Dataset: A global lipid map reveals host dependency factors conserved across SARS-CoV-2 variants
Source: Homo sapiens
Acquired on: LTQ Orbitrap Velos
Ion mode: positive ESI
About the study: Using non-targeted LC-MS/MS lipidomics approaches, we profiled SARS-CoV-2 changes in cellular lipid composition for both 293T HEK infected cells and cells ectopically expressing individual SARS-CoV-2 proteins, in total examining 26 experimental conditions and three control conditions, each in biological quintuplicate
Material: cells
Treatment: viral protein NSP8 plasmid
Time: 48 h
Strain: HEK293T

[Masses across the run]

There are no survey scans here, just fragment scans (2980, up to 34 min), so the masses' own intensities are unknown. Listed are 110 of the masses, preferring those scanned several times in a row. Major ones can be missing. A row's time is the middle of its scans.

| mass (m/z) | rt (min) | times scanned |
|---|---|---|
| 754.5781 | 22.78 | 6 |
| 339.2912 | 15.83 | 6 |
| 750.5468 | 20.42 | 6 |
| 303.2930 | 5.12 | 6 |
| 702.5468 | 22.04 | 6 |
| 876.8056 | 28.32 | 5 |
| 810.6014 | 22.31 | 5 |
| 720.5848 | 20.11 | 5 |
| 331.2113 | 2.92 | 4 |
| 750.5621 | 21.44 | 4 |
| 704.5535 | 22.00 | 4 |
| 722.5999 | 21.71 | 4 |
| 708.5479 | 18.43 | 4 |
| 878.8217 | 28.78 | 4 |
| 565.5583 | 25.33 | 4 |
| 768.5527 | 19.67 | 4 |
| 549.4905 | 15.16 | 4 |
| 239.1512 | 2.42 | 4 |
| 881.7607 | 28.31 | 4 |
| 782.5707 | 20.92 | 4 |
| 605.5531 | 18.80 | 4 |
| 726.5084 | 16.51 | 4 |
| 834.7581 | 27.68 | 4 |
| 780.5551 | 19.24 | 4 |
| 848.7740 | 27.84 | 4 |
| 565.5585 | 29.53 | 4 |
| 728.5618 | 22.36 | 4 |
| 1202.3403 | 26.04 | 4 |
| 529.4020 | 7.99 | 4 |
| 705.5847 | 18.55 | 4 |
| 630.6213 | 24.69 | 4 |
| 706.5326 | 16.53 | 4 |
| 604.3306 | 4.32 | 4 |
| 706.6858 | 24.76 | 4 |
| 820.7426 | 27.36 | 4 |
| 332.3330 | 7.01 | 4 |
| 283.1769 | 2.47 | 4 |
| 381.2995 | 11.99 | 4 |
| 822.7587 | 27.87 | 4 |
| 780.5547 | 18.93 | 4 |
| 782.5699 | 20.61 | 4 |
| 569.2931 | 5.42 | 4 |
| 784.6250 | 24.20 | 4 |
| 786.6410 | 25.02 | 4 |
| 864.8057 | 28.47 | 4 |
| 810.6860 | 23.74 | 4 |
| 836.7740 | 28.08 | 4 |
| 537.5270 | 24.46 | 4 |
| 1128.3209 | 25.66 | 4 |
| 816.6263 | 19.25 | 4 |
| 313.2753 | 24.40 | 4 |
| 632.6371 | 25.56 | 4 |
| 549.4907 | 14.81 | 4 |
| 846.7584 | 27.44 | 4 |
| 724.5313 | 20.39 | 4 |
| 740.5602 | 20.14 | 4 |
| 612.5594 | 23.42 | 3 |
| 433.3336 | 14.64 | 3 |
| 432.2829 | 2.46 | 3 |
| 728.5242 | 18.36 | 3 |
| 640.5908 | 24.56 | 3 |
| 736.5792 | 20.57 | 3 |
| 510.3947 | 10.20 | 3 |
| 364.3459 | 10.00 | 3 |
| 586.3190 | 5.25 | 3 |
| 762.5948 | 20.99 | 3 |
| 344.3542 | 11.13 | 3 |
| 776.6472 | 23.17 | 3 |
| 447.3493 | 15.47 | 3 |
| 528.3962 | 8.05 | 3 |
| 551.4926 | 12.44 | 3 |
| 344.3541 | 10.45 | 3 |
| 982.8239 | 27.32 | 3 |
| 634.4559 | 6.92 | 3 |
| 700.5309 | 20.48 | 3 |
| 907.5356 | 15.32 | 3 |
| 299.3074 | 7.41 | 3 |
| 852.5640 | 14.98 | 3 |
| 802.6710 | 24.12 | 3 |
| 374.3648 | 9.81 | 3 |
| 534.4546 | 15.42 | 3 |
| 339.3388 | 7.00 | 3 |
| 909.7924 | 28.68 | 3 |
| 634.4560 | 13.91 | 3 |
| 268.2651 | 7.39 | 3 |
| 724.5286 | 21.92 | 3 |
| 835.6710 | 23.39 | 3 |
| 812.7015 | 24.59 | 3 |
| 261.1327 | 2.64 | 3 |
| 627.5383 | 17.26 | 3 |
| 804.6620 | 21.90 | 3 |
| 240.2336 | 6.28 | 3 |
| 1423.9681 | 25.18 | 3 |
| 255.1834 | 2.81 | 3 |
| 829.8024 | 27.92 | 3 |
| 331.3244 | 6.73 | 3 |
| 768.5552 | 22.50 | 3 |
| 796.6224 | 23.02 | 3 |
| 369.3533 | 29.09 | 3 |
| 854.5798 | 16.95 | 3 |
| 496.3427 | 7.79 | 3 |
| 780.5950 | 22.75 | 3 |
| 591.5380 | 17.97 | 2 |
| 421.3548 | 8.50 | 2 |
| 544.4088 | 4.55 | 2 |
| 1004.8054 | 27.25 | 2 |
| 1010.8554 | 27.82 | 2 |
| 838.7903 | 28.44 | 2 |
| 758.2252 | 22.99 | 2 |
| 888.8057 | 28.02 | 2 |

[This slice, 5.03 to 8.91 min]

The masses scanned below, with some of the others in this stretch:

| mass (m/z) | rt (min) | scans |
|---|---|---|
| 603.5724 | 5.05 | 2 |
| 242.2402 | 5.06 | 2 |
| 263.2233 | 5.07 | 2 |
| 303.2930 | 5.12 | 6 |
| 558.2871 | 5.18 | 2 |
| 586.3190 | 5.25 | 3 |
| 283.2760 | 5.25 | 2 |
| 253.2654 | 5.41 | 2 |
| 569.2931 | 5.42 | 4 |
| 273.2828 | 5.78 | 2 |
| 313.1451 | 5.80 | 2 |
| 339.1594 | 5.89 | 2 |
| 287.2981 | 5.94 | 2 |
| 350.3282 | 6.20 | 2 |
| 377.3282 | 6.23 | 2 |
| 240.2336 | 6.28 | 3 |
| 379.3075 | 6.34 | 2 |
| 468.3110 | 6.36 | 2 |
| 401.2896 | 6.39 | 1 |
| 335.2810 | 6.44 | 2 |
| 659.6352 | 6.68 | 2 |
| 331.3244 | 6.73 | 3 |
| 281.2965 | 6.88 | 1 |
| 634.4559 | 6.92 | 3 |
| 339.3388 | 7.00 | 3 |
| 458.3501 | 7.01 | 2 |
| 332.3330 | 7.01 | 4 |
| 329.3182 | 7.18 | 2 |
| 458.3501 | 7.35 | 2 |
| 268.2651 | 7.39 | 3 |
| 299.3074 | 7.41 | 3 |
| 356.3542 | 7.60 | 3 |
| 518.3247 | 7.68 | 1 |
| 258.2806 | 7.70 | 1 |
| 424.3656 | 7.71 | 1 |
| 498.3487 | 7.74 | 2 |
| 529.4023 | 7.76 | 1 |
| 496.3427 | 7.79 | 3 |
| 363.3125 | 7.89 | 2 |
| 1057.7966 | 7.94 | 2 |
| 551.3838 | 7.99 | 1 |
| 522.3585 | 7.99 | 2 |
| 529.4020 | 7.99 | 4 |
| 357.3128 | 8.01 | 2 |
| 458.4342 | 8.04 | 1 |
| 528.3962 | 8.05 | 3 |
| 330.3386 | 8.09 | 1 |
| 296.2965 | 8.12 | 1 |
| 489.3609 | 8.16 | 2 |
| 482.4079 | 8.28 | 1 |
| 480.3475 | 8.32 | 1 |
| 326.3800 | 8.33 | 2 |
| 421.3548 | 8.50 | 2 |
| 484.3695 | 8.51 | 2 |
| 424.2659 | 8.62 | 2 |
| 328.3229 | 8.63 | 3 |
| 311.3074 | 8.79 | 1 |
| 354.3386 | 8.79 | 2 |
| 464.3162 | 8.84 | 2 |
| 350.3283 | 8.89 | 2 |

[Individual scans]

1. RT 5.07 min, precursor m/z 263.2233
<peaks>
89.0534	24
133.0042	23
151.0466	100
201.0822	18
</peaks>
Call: The ion is C14H31O4+. A better scan would help confirm this. Much of the strong signal is not assigned to this ion.

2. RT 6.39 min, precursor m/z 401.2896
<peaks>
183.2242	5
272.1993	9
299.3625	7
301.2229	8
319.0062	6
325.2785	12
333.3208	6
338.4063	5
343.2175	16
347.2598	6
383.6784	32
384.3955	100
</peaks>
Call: The ion is C20H42NaO6+. This ion alone may not settle the call. Much of the strong signal is not assigned to this ion.

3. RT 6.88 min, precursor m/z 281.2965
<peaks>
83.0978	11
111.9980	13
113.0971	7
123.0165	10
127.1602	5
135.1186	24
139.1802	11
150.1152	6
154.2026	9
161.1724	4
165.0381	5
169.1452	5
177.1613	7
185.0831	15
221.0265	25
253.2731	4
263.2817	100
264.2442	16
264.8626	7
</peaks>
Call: Unknown.

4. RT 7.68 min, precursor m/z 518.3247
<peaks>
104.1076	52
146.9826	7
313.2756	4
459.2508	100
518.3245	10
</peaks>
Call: Likely the lipid LPC 16:0 (C24H50NO7P, [M+Na]+).
Fragment ions: 104.1076 C5H14NO+ | 146.9826 C2H5NaO4P+ | 313.2756 C19H37O3+ | 459.2508 C21H41NaO7P+ | 518.3245 precursor

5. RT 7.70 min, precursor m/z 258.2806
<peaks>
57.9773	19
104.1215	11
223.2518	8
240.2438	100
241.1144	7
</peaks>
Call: Best ion formula, uncertain: C16H36NO+.

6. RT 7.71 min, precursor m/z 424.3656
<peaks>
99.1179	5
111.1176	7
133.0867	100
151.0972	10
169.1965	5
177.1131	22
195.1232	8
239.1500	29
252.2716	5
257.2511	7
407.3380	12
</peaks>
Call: [M+NH4]+ of C22H46O6; probably Laureth-5, CCCCCCCCCCCCOCCOCCOCCOCCOCCO or a near isomer. Likely class: Organooxygen compounds.
Fragment ions: 99.1179 C7H15+ | 111.1176 C8H15+ | 151.0972 C6H15O4+ | 169.1965 C12H25+ | 195.1232 C8H19O5+ | 239.1500 C10H23O6+ | 407.3380 C22H47O6+

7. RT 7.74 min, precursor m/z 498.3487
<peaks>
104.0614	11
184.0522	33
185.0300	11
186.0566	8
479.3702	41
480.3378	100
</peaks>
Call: Best ion formula, uncertain: C24H51NO7P+. The selected precursor is its M+2 isotope peak.

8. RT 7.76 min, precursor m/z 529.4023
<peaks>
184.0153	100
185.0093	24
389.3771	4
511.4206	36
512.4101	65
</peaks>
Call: The ion is C32H53N2O4+. A better scan would help confirm this.

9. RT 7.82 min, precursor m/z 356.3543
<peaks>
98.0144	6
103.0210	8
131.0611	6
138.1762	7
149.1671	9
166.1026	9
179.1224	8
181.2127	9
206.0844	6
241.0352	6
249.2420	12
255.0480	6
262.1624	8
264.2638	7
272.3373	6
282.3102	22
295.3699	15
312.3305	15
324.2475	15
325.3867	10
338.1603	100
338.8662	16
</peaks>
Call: Best ion formula, uncertain: C22H46NO2+. Much of the strong signal is not assigned to this ion.

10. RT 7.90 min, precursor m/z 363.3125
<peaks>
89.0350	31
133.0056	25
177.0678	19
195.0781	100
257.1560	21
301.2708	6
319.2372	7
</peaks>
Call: The ion is C20H43O5+. A better scan would help confirm this. Much of the strong signal is not assigned to this ion.

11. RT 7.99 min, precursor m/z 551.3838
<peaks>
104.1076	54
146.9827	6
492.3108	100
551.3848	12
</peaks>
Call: Losses from the precursor: C3H9N to 492.3108. By mass alone: 104.1076 C5H14NO+. Commonly read as 104.1076 (choline), though other structures fit.

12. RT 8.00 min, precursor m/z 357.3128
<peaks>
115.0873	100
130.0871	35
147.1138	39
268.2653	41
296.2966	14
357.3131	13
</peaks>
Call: Ion C20H41N2O3+, likely [M+H]+ of C20H40N2O3; structure open. Likely class: Carboxylic acids and derivatives.
Fragment ions: 115.0873 C5H11N2O+ | 130.0871 C6H12NO2+ | 147.1138 C6H15N2O2+ | 268.2653 C17H34NO+ | 296.2966 C19H38NO+ | 357.3131 precursor
Chance of each structure for C20H40N2O3 [M+H]+: N6-myristoyl lysine, CCCCCCCCCCCCCC(=O)NCCCCC(N)C(=O)O, p=0.24 | 2,5-diaminopentanoic acid pentadecanoic acid, CCCCCCCCCCCCCCC(=O)NC(CCCN)C(=O)O, p=0.13 | Lys-C14:0, CCCCCCCCCCCCCC(=O)NC(CCCCN)C(=O)O, p=0.13 | not listed, p=0.50

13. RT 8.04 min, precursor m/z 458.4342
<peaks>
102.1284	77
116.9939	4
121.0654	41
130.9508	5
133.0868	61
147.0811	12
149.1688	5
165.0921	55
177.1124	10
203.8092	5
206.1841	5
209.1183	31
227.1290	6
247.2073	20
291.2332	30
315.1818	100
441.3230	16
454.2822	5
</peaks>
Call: By mass alone: 133.0868 C6H13O3+, 121.0654 C8H9O+, 102.1284 C6H16N+. Commonly read as 133.0868 (polyethylene glycol unit), though other structures fit.

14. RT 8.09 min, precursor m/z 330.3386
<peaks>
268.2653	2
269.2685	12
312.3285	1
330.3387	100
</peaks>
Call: The ion is C20H44NO2+. A better scan would help confirm this.

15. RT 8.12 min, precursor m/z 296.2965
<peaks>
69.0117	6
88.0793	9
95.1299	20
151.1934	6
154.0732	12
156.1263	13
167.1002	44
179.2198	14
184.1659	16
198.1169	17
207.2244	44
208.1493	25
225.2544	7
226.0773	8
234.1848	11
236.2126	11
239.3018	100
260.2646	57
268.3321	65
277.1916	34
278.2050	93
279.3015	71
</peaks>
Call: Best ion formula, uncertain: C19H38NO+. A better scan would help confirm this. Much of the strong signal is not assigned to this ion.

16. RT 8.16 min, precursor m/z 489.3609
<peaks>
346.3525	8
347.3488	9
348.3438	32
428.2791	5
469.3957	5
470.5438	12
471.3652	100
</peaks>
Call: Best ion formula, uncertain: C30H49O5+. A better scan would help confirm this. Much of the strong signal is not assigned to this ion.

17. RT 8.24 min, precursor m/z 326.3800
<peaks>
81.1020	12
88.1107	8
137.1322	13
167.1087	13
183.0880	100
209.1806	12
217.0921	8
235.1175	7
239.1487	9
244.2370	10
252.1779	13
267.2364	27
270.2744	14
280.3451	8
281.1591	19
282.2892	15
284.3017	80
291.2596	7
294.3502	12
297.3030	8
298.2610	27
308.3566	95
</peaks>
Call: Best ion formula, uncertain: C22H48N+. Much of the strong signal is not assigned to this ion.

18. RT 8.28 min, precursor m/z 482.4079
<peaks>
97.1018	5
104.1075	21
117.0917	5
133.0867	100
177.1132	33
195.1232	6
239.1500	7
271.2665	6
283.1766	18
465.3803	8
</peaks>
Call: The ion is C25H56NO7+. A better scan would help confirm this.
Fragment ions: 97.1018 C7H13+ | 117.0917 C6H13O2+ | 195.1232 C8H19O5+ | 239.1500 C10H23O6+ | 283.1766 C12H27O7+ | 465.3803 C25H53O7+

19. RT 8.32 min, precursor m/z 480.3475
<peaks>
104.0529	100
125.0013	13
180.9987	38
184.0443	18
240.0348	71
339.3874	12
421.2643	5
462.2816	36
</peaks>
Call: The ion is C24H51NO6P+. A better scan would help confirm this. Much of the strong signal is not assigned to this ion.

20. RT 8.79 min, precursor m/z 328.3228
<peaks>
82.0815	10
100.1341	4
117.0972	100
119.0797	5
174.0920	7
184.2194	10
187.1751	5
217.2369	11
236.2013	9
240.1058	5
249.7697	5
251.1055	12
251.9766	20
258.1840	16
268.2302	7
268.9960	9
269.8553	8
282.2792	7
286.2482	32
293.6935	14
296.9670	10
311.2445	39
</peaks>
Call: Best ion formula, uncertain: C20H42NO2+. Much of the strong signal is not assigned to this ion.

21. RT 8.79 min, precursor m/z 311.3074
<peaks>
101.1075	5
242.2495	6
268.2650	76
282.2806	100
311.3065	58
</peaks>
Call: Ion C19H39N2O+, likely [M+H]+ of C19H38N2O; structure open.
Fragment ions: 101.1075 C5H13N2+ | 242.2495 C15H32NO+ | 268.2650 C17H34NO+ | 282.2806 C18H36NO+ | 311.3065 precursor

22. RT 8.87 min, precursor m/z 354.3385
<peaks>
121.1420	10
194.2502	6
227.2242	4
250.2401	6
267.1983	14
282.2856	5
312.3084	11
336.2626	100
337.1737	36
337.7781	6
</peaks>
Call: Best ion formula, uncertain: C22H44NO2+. A better scan would help confirm this. Much of the strong signal is not assigned to this ion.

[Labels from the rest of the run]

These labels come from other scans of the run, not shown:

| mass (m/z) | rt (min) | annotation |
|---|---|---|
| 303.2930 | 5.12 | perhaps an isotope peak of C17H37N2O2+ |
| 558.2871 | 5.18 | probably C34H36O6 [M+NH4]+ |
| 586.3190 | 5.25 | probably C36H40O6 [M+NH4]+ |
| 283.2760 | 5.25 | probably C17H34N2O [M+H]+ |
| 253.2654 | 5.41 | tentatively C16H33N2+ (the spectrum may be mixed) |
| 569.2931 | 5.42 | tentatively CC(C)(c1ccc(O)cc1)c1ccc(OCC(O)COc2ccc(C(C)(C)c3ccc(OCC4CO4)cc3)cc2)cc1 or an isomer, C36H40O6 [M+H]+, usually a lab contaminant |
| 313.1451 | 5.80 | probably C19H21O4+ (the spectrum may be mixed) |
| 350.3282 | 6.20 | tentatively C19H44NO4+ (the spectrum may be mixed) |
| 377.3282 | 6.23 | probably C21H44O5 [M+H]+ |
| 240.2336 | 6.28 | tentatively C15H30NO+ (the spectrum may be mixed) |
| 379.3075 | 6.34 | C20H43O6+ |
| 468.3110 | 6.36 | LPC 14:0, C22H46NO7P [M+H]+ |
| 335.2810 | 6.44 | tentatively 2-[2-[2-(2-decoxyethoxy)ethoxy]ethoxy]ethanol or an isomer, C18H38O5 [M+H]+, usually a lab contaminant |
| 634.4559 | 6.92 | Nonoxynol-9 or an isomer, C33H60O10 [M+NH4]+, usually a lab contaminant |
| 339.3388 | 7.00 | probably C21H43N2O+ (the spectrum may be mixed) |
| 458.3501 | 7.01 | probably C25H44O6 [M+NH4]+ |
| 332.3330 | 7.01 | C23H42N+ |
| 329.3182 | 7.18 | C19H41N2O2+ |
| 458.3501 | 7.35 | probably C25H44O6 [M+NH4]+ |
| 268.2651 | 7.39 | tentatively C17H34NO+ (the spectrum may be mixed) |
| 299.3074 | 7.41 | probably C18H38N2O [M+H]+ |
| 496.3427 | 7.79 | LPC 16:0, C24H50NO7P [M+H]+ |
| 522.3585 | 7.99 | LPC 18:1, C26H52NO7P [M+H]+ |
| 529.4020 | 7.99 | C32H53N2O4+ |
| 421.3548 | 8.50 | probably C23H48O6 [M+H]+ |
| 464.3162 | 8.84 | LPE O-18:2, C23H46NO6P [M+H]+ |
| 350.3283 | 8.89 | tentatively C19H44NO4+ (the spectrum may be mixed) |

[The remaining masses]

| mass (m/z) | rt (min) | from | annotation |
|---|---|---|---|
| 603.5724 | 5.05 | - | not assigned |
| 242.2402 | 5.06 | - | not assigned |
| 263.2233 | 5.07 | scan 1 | probably C14H31O4+ (the spectrum may be mixed) |
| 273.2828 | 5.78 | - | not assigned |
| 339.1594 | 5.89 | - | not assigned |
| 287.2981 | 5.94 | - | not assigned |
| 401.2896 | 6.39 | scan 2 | probably C20H42NaO6+ (the spectrum may be mixed) |
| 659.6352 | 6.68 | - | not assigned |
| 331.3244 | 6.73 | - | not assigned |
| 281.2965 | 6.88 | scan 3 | not assigned |
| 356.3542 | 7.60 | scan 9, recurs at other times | tentatively C22H46NO2+ (the spectrum may be mixed) (perhaps background, or a peak's tail) |
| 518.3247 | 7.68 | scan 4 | likely LPC 16:0, C24H50NO7P [M+Na]+ |
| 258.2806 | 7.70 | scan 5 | tentatively C16H36NO+ |
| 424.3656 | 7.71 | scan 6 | likely Laureth-5 or an isomer, C22H46O6 [M+NH4]+, usually a lab contaminant |
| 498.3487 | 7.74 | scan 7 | perhaps an isotope peak of C24H51NO7P+ |
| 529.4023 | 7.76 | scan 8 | probably C32H53N2O4+ |
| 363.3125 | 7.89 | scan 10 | probably C20H43O5+ (the spectrum may be mixed) |
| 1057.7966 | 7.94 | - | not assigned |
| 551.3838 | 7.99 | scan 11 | not assigned |
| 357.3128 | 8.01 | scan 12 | probably C20H40N2O3 [M+H]+ |
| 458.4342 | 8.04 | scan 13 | not assigned |
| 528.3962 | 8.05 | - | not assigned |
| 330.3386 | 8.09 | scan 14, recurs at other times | probably C20H44NO2+ (perhaps background, or a peak's tail) |
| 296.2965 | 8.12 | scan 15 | tentatively C19H38NO+ (the spectrum may be mixed) |
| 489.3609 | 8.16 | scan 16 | tentatively C30H49O5+ (the spectrum may be mixed) |
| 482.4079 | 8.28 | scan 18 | probably C25H56NO7+ |
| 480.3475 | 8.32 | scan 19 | probably C24H51NO6P+ (the spectrum may be mixed) |
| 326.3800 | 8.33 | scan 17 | tentatively C22H48N+ (the spectrum may be mixed) |
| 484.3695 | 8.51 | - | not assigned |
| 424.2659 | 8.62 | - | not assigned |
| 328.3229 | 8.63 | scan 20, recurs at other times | tentatively C20H42NO2+ (the spectrum may be mixed) (perhaps background, or a peak's tail) |
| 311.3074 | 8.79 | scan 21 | probably C19H38N2O [M+H]+ |
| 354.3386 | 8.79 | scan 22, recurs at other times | tentatively C22H44NO2+ (the spectrum may be mixed) (perhaps background, or a peak's tail) |